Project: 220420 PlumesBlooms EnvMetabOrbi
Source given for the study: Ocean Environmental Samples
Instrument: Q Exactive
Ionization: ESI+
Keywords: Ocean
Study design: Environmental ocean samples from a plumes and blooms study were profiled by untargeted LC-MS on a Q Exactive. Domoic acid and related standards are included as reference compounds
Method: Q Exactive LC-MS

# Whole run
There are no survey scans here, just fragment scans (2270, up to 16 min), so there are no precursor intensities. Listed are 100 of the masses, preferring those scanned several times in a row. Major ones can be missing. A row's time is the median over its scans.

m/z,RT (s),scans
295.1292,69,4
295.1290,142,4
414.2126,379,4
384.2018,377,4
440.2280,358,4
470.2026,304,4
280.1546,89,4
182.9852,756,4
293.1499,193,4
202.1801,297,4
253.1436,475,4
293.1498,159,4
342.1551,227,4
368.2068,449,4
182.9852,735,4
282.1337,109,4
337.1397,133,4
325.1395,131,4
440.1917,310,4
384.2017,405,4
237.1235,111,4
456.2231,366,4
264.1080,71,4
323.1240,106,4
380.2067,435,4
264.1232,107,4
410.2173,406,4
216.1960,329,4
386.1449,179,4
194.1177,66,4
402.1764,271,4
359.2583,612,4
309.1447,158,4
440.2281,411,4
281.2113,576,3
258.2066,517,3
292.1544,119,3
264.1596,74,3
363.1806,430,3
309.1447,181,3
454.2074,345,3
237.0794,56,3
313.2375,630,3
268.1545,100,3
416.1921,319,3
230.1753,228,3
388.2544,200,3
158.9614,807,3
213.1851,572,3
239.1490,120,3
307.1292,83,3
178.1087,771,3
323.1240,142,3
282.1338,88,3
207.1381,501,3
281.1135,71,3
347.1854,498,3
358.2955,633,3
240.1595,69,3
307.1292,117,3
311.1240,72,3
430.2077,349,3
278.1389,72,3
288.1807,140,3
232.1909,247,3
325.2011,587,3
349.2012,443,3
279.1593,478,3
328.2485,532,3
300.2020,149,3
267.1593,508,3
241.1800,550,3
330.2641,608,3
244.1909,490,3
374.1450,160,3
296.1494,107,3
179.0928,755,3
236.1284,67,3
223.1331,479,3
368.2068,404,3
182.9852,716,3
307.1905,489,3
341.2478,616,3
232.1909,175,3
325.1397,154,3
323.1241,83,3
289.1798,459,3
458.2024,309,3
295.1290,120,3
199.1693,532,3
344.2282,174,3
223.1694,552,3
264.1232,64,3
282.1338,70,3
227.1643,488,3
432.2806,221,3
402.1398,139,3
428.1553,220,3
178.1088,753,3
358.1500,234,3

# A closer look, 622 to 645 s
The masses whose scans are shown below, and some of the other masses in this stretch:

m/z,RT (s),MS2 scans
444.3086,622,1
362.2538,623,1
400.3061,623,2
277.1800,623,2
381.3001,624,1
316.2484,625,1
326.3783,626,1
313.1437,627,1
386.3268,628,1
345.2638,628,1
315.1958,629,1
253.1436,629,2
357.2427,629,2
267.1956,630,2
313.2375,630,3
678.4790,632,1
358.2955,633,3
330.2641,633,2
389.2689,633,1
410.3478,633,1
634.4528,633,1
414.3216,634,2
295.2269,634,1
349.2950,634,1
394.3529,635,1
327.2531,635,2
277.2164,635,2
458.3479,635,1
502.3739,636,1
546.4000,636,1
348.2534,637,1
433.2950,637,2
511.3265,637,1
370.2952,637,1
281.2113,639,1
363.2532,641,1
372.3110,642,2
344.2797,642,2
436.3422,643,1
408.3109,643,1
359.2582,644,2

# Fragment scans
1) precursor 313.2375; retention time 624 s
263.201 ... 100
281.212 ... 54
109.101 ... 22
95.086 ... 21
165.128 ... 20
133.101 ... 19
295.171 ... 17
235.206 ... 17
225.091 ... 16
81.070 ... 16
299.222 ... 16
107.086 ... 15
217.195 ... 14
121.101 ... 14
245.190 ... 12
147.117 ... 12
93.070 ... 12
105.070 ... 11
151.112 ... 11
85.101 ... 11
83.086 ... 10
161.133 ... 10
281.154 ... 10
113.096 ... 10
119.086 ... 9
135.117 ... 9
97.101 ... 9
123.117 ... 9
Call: Ion formula C18H33O4+; adduct and structure open. (p = 1.00).
Fragment ions: 299.222 C17H31O4+ (loss of CH2) | 281.212 C17H29O3+ (loss of CH4O) | 263.201 C17H27O2+ | 245.190 C17H25O+ | 235.206 C16H27O+ (loss of C2H6O3) | 217.195 C16H25+ | 165.128 C11H17O+ (loss of C7H16O3) | 161.133 C12H17+ | 151.112 C10H15O+ (loss of C8H18O3) | 147.117 C11H15+ | 135.117 C10H15+ (loss of C8H18O4) | 123.117 C9H15+ (loss of C9H18O4) | 119.086 C9H11+ | 113.096 C7H13O+ | 109.101 C8H13+ | 107.086 C8H11+ | 105.070 C8H9+ | 97.101 C7H13+ | 95.086 C7H11+ | 93.070 C7H9+ | 85.101 C6H13+ | 83.086 C6H11+ | 81.070 C6H9+

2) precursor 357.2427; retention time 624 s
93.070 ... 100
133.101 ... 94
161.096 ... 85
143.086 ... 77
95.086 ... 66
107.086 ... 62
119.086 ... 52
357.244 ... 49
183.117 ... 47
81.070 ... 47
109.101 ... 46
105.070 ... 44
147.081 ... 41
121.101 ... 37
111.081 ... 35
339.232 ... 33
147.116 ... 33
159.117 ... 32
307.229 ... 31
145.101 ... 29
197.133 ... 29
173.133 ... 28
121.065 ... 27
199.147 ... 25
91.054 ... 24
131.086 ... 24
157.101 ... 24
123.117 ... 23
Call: Ion formula C23H33O3+; adduct and structure open. (p = 1.00).
Fragment ions: 357.244 precursor | 339.232 C23H31O2+ (loss of H2O) | 199.147 C15H19+ (loss of C8H14O3) | 197.133 C15H17+ (loss of C8H16O3) | 183.117 C14H15+ (loss of C9H18O3) | 173.133 C13H17+ (loss of C10H16O3) | 161.096 C11H13O+ (loss of C12H20O2) | 159.117 C12H15+ (loss of C11H18O3) | 157.101 C12H13+ | 147.116 C11H15+ | 147.081 C10H11O+ | 143.086 C11H11+ | 131.086 C10H11+ | 123.117 C9H15+ | 121.065 C8H9O+ | 119.086 C9H11+ | 111.081 C7H11O+ | 109.101 C8H13+ | 107.086 C8H11+ | 105.070 C8H9+ | 95.086 C7H11+ | 93.070 C7H9+ | 91.054 C7H7+ | 81.070 C6H9+

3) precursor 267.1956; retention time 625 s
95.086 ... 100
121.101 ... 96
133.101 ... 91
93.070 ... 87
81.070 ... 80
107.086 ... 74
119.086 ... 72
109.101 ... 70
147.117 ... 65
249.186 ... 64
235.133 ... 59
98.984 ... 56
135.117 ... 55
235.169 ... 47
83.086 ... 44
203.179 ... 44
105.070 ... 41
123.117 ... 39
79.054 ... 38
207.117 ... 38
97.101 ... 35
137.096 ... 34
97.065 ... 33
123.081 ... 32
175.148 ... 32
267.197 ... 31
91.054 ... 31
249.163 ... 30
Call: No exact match. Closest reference: 5-hydroxyculmorin, CC1(C)C(O)CCC2(C)C3C(O)CC2(C)C(O)C31 ([M+H-H2O]+ 237.1849), shifted by +30.0106 (+CH2O). Ion formula C16H27O3+. The link is tentative.
Fragment ions: 267.197 precursor | 249.186 C16H25O2+ (loss of H2O) | 175.148 C13H19+ (loss of C3H8O3) | 147.117 C11H15+ (loss of C5H12O3) | 137.096 C9H13O+ (loss of C7H14O2) | 135.117 C10H15+ (loss of C6H12O3) | 123.117 C9H15+ (loss of C7H12O3) | 123.081 C8H11O+ (loss of C8H16O2) | 119.086 C9H11+ (loss of C7H16O3) | 109.101 C8H13+ (loss of C8H14O3) | 107.086 C8H11+ (loss of C8H16O3) | 105.070 C8H9+ (loss of C8H18O3) | 97.101 C7H13+ (loss of C9H14O3) | 97.065 C6H9O+ (loss of C10H18O2) | 95.086 C7H11+ (loss of C9H16O3) | 93.070 C7H9+ (loss of C9H18O3) | 91.054 C7H7+ (loss of C9H20O3) | 83.086 C6H11+ (loss of C10H16O3) | 81.070 C6H9+ (loss of C10H18O3) | 79.054 C6H7+ (loss of C10H20O3)

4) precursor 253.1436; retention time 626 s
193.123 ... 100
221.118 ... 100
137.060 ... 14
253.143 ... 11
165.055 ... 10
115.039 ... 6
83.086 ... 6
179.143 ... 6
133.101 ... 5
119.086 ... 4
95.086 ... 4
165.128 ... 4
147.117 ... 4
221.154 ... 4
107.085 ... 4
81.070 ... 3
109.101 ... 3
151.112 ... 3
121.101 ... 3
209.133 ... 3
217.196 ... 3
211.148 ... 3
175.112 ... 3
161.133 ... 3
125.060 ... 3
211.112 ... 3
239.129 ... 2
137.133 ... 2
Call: C14H21O4+; most likely C14H20O4 as [M+H]+. No structure assigned. (p = 0.96).
Candidates for C14H20O4 [M+H]+, with the chance of each: COC(=O)CCC(=O)C1=C(C)C(=O)CCC1(C)C (in silico) 0.09 | COC(=O)C1(C)CC2C(=O)CC1(C)C(=O)C2(C)C 0.07 | other 0.84
Fragment ions: 253.143 precursor | 221.118 C13H17O3+ (loss of CH4O) | 193.123 C12H17O2+ (loss of C2H4O2) | 179.143 C12H19O+ (loss of C2H2O3) | 165.055 C9H9O3+ (loss of C5H12O) | 137.060 C8H9O2+ (loss of C6H12O2) | 119.086 C9H11+ (loss of C5H10O4) | 115.039 C5H7O3+ (loss of C9H14O) | 95.086 C7H11+ (loss of C7H10O4) | 83.086 C6H11+ (loss of C8H10O4)

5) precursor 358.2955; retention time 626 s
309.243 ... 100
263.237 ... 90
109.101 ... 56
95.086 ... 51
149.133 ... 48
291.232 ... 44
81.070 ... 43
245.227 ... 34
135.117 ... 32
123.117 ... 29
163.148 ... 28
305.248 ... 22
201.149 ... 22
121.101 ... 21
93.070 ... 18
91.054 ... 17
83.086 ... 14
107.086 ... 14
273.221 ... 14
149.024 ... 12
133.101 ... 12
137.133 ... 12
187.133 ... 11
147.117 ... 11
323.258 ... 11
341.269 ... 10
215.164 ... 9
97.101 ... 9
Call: C20H40NO4+; most likely C20H36O4 as [M+NH4]+. No structure assigned. (p = 0.98).
Fragment ions: 341.269 C20H37O4+ (loss of NH3) | 323.258 C20H35O3+ (loss of H2O + NH3) | 309.243 C19H33O3+ | 305.248 C20H33O2+ (loss of 2 H2O + NH3) | 291.232 C19H31O2+ | 273.221 C19H29O+ | 263.237 C18H31O+ | 245.227 C18H29+ | 215.164 C12H23O3+ (loss of C8H17NO) | 201.149 C11H21O3+ (loss of C9H19NO) | 187.133 C10H19O3+ (loss of C10H21NO) | 163.148 C12H19+ | 149.133 C11H17+ | 147.117 C11H15+ | 137.133 C10H17+ | 135.117 C10H15+ | 123.117 C9H15+ | 109.101 C8H13+ | 107.086 C8H11+ | 97.101 C7H13+ | 95.086 C7H11+ | 93.070 C7H9+ | 91.054 C7H7+ | 83.086 C6H11+ | 81.070 C6H9+

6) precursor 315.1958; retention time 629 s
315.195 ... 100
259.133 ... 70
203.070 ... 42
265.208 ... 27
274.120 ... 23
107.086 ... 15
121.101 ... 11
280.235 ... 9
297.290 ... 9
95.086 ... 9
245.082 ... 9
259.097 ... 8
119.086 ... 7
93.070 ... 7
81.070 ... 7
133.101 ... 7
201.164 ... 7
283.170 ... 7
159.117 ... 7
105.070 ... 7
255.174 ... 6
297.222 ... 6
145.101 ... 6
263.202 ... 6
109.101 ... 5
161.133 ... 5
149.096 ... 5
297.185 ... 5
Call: Ion formula C20H27O3+; adduct and structure open. (p = 0.99).
Fragment ions: 315.195 precursor | 297.185 C20H25O2+ (loss of H2O) | 283.170 C19H23O2+ (loss of CH4O) | 259.133 C16H19O3+ (loss of C4H8) | 255.174 C18H23O+ (loss of C2H4O2) | 203.070 C12H11O3+ (loss of C8H16) | 201.164 C15H21+ (loss of C5H6O3) | 161.133 C12H17+ (loss of C8H10O3) | 159.117 C12H15+ (loss of C8H12O3) | 149.096 C10H13O+ (loss of C10H14O2) | 119.086 C9H11+ (loss of C11H16O3) | 109.101 C8H13+ | 107.086 C8H11+ | 105.070 C8H9+ | 95.086 C7H11+ | 93.070 C7H9+ | 81.070 C6H9+

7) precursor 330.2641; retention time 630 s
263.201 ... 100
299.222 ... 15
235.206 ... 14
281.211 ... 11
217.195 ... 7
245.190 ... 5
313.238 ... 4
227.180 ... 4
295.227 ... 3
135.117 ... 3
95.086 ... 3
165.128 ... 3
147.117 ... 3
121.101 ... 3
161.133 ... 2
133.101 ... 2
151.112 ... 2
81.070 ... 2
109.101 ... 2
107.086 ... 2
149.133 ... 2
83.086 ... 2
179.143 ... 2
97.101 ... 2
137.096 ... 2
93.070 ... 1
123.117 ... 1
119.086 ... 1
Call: Ion formula C18H36NO4+; adduct and structure open. (p = 1.00).
Fragment ions: 313.238 C18H33O4+ (loss of NH3) | 299.222 C17H31O4+ (loss of CH5N) | 281.211 C17H29O3+ | 263.201 C17H27O2+ | 245.190 C17H25O+ | 235.206 C16H27O+ | 217.195 C16H25+

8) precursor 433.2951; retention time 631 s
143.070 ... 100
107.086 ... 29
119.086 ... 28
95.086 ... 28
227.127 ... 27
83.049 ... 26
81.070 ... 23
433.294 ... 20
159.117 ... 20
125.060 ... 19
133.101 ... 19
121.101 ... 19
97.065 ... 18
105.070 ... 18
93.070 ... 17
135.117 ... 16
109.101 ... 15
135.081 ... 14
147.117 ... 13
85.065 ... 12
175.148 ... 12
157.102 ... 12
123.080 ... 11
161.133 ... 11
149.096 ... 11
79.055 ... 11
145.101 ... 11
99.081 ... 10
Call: Ion formula C26H41O5+; adduct and structure open. (p = 1.00).
Fragment ions: 433.294 precursor | 227.127 C12H19O4+ | 175.148 C13H19+ | 161.133 C12H17+ | 159.117 C12H15+ | 157.102 C12H13+ | 149.096 C10H13O+ | 147.117 C11H15+ | 143.070 C7H11O3+ | 135.117 C10H15+ | 135.081 C9H11O+ | 125.060 C7H9O2+ | 123.080 C8H11O+ | 119.086 C9H11+ | 109.101 C8H13+ | 107.086 C8H11+ | 105.070 C8H9+ | 99.081 C6H11O+ | 97.065 C6H9O+ | 95.086 C7H11+ | 93.070 C7H9+ | 85.065 C5H9O+ | 83.049 C5H7O+ | 81.070 C6H9+ | 79.055 C6H7+

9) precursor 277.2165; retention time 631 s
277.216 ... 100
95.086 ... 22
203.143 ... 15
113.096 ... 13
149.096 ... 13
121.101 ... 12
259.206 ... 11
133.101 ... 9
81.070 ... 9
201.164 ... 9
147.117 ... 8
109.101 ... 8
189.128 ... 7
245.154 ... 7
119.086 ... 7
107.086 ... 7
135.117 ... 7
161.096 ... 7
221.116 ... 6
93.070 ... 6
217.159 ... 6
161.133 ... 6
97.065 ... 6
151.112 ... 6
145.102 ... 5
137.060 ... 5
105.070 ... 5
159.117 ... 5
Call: Ion formula C18H29O2+; adduct and structure open. May be an in-source fragment. (p = 1.00).
Fragment ions: 277.216 precursor | 259.206 C18H27O+ (loss of H2O) | 217.159 C15H21O+ (loss of C3H8O) | 203.143 C14H19O+ (loss of C4H10O) | 201.164 C15H21+ (loss of C3H8O2) | 189.128 C13H17O+ (loss of C5H12O) | 161.133 C12H17+ (loss of C6H12O2) | 161.096 C11H13O+ (loss of C7H16O) | 159.117 C12H15+ (loss of C6H14O2) | 151.112 C10H15O+ (loss of C8H14O) | 149.096 C10H13O+ (loss of C8H16O) | 147.117 C11H15+ (loss of C7H14O2) | 137.060 C8H9O2+ (loss of C10H20) | 135.117 C10H15+ (loss of C8H14O2) | 119.086 C9H11+ (loss of C9H18O2) | 113.096 C7H13O+ (loss of C11H16O) | 109.101 C8H13+ (loss of C10H16O2) | 107.086 C8H11+ (loss of C10H18O2) | 105.070 C8H9+ (loss of C10H20O2) | 97.065 C6H9O+ (loss of C12H20O) | 95.086 C7H11+ (loss of C11H18O2) | 93.070 C7H9+ (loss of C11H20O2) | 81.070 C6H9+ (loss of C12H20O2)

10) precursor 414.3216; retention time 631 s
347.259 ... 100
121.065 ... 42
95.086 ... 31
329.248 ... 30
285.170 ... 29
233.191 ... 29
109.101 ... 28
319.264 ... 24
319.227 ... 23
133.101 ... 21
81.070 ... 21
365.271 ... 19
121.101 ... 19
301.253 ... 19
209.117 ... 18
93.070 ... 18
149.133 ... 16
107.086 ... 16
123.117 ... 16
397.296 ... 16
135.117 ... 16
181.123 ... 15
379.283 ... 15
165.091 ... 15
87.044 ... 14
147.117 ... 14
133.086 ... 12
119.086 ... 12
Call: Ion formula C23H44NO5+; adduct and structure open. (p = 1.00).
Fragment ions: 397.296 C23H41O5+ (loss of NH3) | 347.259 C22H35O3+ | 329.248 C22H33O2+ | 319.264 C21H35O2+ | 319.227 C20H31O3+ | 301.253 C21H33O+ | 285.170 C15H25O5+ (loss of C8H19N) | 209.117 C12H17O3+ | 181.123 C11H17O2+ | 165.091 C10H13O2+ | 149.133 C11H17+ | 147.117 C11H15+ | 135.117 C10H15+ | 123.117 C9H15+ | 121.065 C8H9O+ | 119.086 C9H11+ | 109.101 C8H13+ | 107.086 C8H11+ | 95.086 C7H11+ | 93.070 C7H9+ | 87.044 C4H7O2+ | 81.070 C6H9+

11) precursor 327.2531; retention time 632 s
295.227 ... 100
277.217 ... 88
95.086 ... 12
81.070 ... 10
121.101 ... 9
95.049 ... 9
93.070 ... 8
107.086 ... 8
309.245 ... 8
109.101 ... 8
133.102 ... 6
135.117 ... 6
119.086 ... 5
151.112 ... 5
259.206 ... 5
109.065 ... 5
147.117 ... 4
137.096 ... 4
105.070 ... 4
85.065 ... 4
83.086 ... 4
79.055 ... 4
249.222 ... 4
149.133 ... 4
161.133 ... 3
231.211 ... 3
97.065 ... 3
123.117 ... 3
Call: C19H35O4+; most likely C19H34O4 as [M+H]+. No structure assigned. (p = 0.97). Likely class: Fatty Acyls.
Candidates for C19H34O4 [M+H]+, with the chance of each: methyl 9,12-dioxooctadecanoate, CCCCCCC(=O)CCC(=O)CCCCCCCC(=O)OC 0.22 | methyl 8,11-dioxooctadecanoate, CCCCCCCC(=O)CCC(=O)CCCCCCC(=O)OC 0.03 | other 0.75
Fragment ions: 295.227 C18H31O3+ (loss of CH4O) | 277.217 C18H29O2+ | 259.206 C18H27O+ | 151.112 C10H15O+ (loss of C9H20O3) | 147.117 C11H15+ | 137.096 C9H13O+ (loss of C10H22O3) | 135.117 C10H15+ (loss of C9H20O4) | 119.086 C9H11+ | 109.101 C8H13+ | 109.065 C7H9O+ | 107.086 C8H11+ | 105.070 C8H9+ | 95.086 C7H11+ | 95.049 C6H7O+ | 93.070 C7H9+ | 85.065 C5H9O+ | 81.070 C6H9+

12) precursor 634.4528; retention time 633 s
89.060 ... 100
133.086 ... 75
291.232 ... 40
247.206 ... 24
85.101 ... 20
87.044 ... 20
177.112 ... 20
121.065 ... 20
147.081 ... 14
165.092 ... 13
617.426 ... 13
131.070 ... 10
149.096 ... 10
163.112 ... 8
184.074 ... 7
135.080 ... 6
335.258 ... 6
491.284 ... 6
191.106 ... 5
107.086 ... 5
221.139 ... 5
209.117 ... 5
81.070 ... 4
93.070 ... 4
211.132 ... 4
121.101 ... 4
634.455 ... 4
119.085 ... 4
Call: [M+NH4]+ of Nonoxynol-9 (C33H60O10); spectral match. C(COCCOc1ccc(CCCCCCCCC)cc1)OCCOCCOCCOCCOCCOCCOCCO. (Benzenoids / Phenol ethers).
Fragment ions: 634.455 precursor | 617.426 C33H61O10+ (loss of NH3) | 491.284 C24H43O10+ from *c1ccc(OCCOCCOCCOCCOCCOCCOCCOCCOCCO)cc1 | 335.258 C21H35O3+ from *CCOCCOCCOc1ccc(CCCCCCCCC)cc1 | 291.232 C19H31O2+ from *CCOCCOc1ccc(CCCCCCCCC)cc1 | 247.206 C17H27O+ from *CCOc1ccc(CCCCCCCCC)cc1 | 221.139 C10H21O5+ from *CCOCCOCCOCCOCCO | 209.117 C12H17O3+ | 191.106 C12H15O2+ | 177.112 C8H17O4+ from *CCOCCOCCOCCO | 165.092 C10H13O2+ | 163.112 C11H15O+ | 149.096 C10H13O+ | 147.081 C10H11O+ | 135.080 C9H11O+ | 131.070 C6H11O3+ | 121.065 C8H9O+ | 119.085 C9H11+ | 93.070 C7H9+ | 89.060 C4H9O2+ from *CCOCCO | 87.044 C4H7O2+ | 85.101 C6H13+ from *CCCCCC

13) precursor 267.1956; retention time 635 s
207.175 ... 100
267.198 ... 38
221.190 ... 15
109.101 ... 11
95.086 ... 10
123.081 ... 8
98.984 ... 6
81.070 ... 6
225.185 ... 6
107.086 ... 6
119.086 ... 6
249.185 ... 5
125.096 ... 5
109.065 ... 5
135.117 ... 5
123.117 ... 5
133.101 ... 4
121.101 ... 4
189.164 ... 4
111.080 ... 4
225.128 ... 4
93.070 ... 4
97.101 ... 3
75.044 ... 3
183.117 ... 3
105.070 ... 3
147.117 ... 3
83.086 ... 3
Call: Ion formula C16H27O3+; adduct and structure open. (p = 1.00).
Fragment ions: 267.198 precursor | 249.185 C16H25O2+ (loss of H2O) | 225.185 C14H25O2+ (loss of C2H2O) | 221.190 C15H25O+ (loss of CH2O2) | 207.175 C14H23O+ (loss of C2H4O2) | 135.117 C10H15+ (loss of C6H12O3) | 125.096 C8H13O+ (loss of C8H14O2) | 123.117 C9H15+ (loss of C7H12O3) | 123.081 C8H11O+ (loss of C8H16O2) | 119.086 C9H11+ (loss of C7H16O3) | 109.101 C8H13+ (loss of C8H14O3) | 109.065 C7H9O+ (loss of C9H18O2) | 107.086 C8H11+ (loss of C8H16O3) | 95.086 C7H11+ (loss of C9H16O3) | 81.070 C6H9+ (loss of C10H18O3)

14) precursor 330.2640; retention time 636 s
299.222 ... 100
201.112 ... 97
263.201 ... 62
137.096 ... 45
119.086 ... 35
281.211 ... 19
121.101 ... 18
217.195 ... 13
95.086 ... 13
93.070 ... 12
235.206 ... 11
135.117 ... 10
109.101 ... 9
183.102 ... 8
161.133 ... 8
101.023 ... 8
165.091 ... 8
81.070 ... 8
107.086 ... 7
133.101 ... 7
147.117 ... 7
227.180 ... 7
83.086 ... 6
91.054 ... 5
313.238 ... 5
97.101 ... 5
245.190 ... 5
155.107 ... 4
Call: Ion formula C18H36NO4+; adduct and structure open. (p = 1.00).
Fragment ions: 313.238 C18H33O4+ (loss of NH3) | 299.222 C17H31O4+ (loss of CH5N) | 281.211 C17H29O3+ | 263.201 C17H27O2+ | 245.190 C17H25O+ | 235.206 C16H27O+ | 227.180 C17H23+ | 217.195 C16H25+ | 201.112 C10H17O4+ (loss of C8H19N) | 165.091 C10H13O2+ | 161.133 C12H17+ | 155.107 C9H15O2+ (loss of C9H21NO2) | 147.117 C11H15+ | 137.096 C9H13O+ | 135.117 C10H15+ | 119.086 C9H11+ | 109.101 C8H13+ | 107.086 C8H11+ | 101.023 C4H5O3+ | 97.101 C7H13+ | 95.086 C7H11+ | 93.070 C7H9+ | 91.054 C7H7+ | 83.086 C6H11+ | 81.070 C6H9+

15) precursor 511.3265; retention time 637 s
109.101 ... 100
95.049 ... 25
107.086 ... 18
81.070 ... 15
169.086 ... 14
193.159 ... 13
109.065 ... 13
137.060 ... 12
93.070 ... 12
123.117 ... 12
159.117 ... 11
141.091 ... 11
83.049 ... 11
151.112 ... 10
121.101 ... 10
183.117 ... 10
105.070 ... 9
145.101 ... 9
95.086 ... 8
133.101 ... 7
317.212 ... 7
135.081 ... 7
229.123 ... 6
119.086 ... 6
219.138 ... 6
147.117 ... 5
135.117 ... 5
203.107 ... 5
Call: C28H47O8+; most likely C28H46O8 as [M+H]+. No structure assigned. (p = 0.93).
Fragment ions: 317.212 C20H29O3+ (loss of C8H18O5) | 229.123 C15H17O2+ | 219.138 C14H19O2+ | 203.107 C13H15O2+ | 193.159 C13H21O+ | 183.117 C14H15+ | 169.086 C9H13O3+ | 159.117 C12H15+ | 151.112 C10H15O+ | 147.117 C11H15+ | 141.091 C8H13O2+ | 137.060 C8H9O2+ | 135.117 C10H15+ | 135.081 C9H11O+ | 123.117 C9H15+ | 119.086 C9H11+ | 109.101 C8H13+ | 109.065 C7H9O+ | 107.086 C8H11+ | 105.070 C8H9+ | 95.086 C7H11+ | 95.049 C6H7O+ | 93.070 C7H9+ | 83.049 C5H7O+ | 81.070 C6H9+

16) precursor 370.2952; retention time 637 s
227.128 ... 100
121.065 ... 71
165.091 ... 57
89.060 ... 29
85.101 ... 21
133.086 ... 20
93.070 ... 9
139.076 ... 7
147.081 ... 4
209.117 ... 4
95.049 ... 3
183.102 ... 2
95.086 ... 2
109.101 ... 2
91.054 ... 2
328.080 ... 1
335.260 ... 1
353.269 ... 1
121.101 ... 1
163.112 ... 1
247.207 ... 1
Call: C21H40NO4+; most likely C21H36O4 as [M+NH4]+. No structure assigned. (p = 0.99). Likely class: Phenol ethers.
Candidates for C21H36O4 [M+NH4]+, with the chance of each: CCCCCCC(C)(C)c1ccc(OCCOCCOCCO)cc1 0.29 | other 0.71
Fragment ions: 227.128 C12H19O4+ (loss of C9H21N) | 165.091 C10H13O2+ | 139.076 C8H11O2+ | 121.065 C8H9O+ | 93.070 C7H9+ | 85.101 C6H13+

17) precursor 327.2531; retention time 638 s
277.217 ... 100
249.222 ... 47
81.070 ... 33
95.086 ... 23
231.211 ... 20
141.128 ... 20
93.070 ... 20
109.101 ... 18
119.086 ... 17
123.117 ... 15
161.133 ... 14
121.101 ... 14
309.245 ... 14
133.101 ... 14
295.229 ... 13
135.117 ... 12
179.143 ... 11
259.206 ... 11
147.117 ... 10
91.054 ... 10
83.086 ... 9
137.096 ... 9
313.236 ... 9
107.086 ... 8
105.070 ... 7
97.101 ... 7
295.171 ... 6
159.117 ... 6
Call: C19H35O4+; most likely C19H34O4 as [M+H]+. No structure assigned. (p = 0.84).
Fragment ions: 277.217 C18H29O2+ | 259.206 C18H27O+ | 249.222 C17H29O+ (loss of C2H6O3) | 231.211 C17H27+ | 179.143 C12H19O+ (loss of C7H16O3) | 161.133 C12H17+ | 159.117 C12H15+ | 147.117 C11H15+ | 141.128 C9H17O+ (loss of C10H18O3) | 137.096 C9H13O+ (loss of C10H22O3) | 135.117 C10H15+ (loss of C9H20O4) | 123.117 C9H15+ | 119.086 C9H11+ | 109.101 C8H13+ | 107.086 C8H11+ | 105.070 C8H9+ | 97.101 C7H13+ | 95.086 C7H11+ | 93.070 C7H9+ | 91.054 C7H7+ | 83.086 C6H11+ | 81.070 C6H9+

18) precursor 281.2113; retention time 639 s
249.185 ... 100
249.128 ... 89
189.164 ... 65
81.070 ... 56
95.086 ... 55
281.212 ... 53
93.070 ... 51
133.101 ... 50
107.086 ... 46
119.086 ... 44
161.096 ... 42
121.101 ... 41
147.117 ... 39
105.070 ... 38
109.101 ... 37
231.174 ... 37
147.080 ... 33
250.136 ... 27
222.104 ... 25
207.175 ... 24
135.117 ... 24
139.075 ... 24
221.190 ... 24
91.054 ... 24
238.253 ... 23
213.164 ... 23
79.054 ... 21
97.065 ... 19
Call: Ion formula C17H29O3+; adduct and structure open. (p = 0.99).
Fragment ions: 281.212 precursor | 249.185 C16H25O2+ (loss of CH4O) | 231.174 C16H23O+ | 221.190 C15H25O+ (loss of C2H4O2) | 213.164 C16H21+ | 207.175 C14H23O+ (loss of C3H6O2) | 189.164 C14H21+ (loss of C3H8O3) | 147.117 C11H15+ (loss of C6H14O3) | 147.080 C10H11O+ | 139.075 C8H11O2+ (loss of C9H18O) | 135.117 C10H15+ (loss of C7H14O3) | 119.086 C9H11+ (loss of C8H18O3) | 109.101 C8H13+ (loss of C9H16O3) | 107.086 C8H11+ (loss of C9H18O3) | 105.070 C8H9+ (loss of C9H20O3) | 97.065 C6H9O+ (loss of C11H20O2) | 95.086 C7H11+ (loss of C10H18O3) | 93.070 C7H9+ (loss of C10H20O3) | 91.054 C7H7+ (loss of C10H22O3) | 81.070 C6H9+ | 79.054 C6H7+

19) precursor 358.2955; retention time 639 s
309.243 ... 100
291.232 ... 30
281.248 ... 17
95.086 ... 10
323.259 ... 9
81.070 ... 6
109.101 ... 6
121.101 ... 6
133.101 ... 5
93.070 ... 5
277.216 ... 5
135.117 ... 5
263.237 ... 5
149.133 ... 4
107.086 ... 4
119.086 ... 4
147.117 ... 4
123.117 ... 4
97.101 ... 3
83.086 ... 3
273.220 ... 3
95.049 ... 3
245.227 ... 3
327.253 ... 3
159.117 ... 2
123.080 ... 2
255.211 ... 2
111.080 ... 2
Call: Ion formula C20H40NO4+; adduct and structure open. (p = 1.00).
Fragment ions: 323.259 C20H35O3+ (loss of H2O + NH3) | 309.243 C19H33O3+ | 291.232 C19H31O2+ | 281.248 C18H33O2+ (loss of C2H7NO2) | 277.216 C18H29O2+ | 263.237 C18H31O+ | 149.133 C11H17+ | 135.117 C10H15+ | 109.101 C8H13+ | 107.086 C8H11+ | 95.086 C7H11+ | 93.070 C7H9+ | 81.070 C6H9+

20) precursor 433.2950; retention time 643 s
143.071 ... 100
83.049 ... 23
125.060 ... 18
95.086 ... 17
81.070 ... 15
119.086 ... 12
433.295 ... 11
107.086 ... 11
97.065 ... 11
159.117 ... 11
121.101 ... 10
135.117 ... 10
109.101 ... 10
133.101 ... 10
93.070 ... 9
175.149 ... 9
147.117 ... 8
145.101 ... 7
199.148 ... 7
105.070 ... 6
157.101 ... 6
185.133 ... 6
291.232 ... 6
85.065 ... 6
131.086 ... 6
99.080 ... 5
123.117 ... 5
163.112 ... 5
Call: Ion formula C26H41O5+; adduct and structure open. (p = 1.00).
Fragment ions: 433.295 precursor | 291.232 C19H31O2+ (loss of C7H10O3) | 199.148 C15H19+ | 185.133 C14H17+ | 175.149 C13H19+ | 163.112 C11H15O+ | 159.117 C12H15+ | 157.101 C12H13+ | 147.117 C11H15+ | 143.071 C7H11O3+ | 135.117 C10H15+ | 131.086 C10H11+ | 125.060 C7H9O2+ | 123.117 C9H15+ | 119.086 C9H11+ | 109.101 C8H13+ | 107.086 C8H11+ | 105.070 C8H9+ | 99.080 C6H11O+ | 97.065 C6H9O+ | 95.086 C7H11+ | 93.070 C7H9+ | 85.065 C5H9O+ | 83.049 C5H7O+ | 81.070 C6H9+

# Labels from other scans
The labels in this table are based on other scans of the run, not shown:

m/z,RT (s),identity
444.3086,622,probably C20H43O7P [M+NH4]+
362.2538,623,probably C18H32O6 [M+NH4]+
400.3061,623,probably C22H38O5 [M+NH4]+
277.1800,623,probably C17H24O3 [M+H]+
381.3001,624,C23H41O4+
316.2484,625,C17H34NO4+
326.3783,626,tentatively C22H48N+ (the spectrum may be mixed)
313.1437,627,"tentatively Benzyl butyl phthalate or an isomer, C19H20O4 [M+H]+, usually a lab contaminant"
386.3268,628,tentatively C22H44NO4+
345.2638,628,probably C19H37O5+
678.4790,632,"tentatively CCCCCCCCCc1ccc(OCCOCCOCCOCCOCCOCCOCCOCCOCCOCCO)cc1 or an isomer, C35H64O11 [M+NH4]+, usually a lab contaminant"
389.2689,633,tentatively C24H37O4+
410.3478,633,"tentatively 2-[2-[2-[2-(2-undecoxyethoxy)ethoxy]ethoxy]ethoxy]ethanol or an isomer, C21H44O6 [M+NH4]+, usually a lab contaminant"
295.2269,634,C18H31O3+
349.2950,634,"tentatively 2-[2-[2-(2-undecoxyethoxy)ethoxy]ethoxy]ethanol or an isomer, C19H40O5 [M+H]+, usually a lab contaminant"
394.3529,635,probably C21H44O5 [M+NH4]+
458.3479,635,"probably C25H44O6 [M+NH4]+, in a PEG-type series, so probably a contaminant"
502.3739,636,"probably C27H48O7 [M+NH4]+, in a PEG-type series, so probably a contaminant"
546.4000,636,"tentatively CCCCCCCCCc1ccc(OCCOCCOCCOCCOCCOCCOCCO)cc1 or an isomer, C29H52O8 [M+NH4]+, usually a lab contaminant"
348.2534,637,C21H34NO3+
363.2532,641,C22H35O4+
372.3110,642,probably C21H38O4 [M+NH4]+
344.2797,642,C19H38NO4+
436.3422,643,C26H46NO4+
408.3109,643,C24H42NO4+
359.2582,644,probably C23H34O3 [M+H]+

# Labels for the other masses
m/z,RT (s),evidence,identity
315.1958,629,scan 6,C20H27O3+
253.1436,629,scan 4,probably C14H20O4 [M+H]+
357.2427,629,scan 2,C23H33O3+
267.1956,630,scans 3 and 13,C16H27O3+
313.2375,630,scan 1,C18H33O4+
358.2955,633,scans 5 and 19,probably C20H36O4 [M+NH4]+
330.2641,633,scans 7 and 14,C18H36NO4+
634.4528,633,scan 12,"putatively Nonoxynol-9, C33H60O10 [M+NH4]+, usually a lab contaminant"
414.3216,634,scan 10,"C23H44NO5+, in a PEG-type series, so probably a contaminant"
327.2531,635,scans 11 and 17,probably C19H34O4 [M+H]+
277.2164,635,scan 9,C18H29O2+
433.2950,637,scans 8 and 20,C26H41O5+
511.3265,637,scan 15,probably C28H46O8 [M+H]+
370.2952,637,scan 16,"probably C21H36O4 [M+NH4]+, in a PEG-type series, so probably a contaminant"
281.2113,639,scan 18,C17H29O3+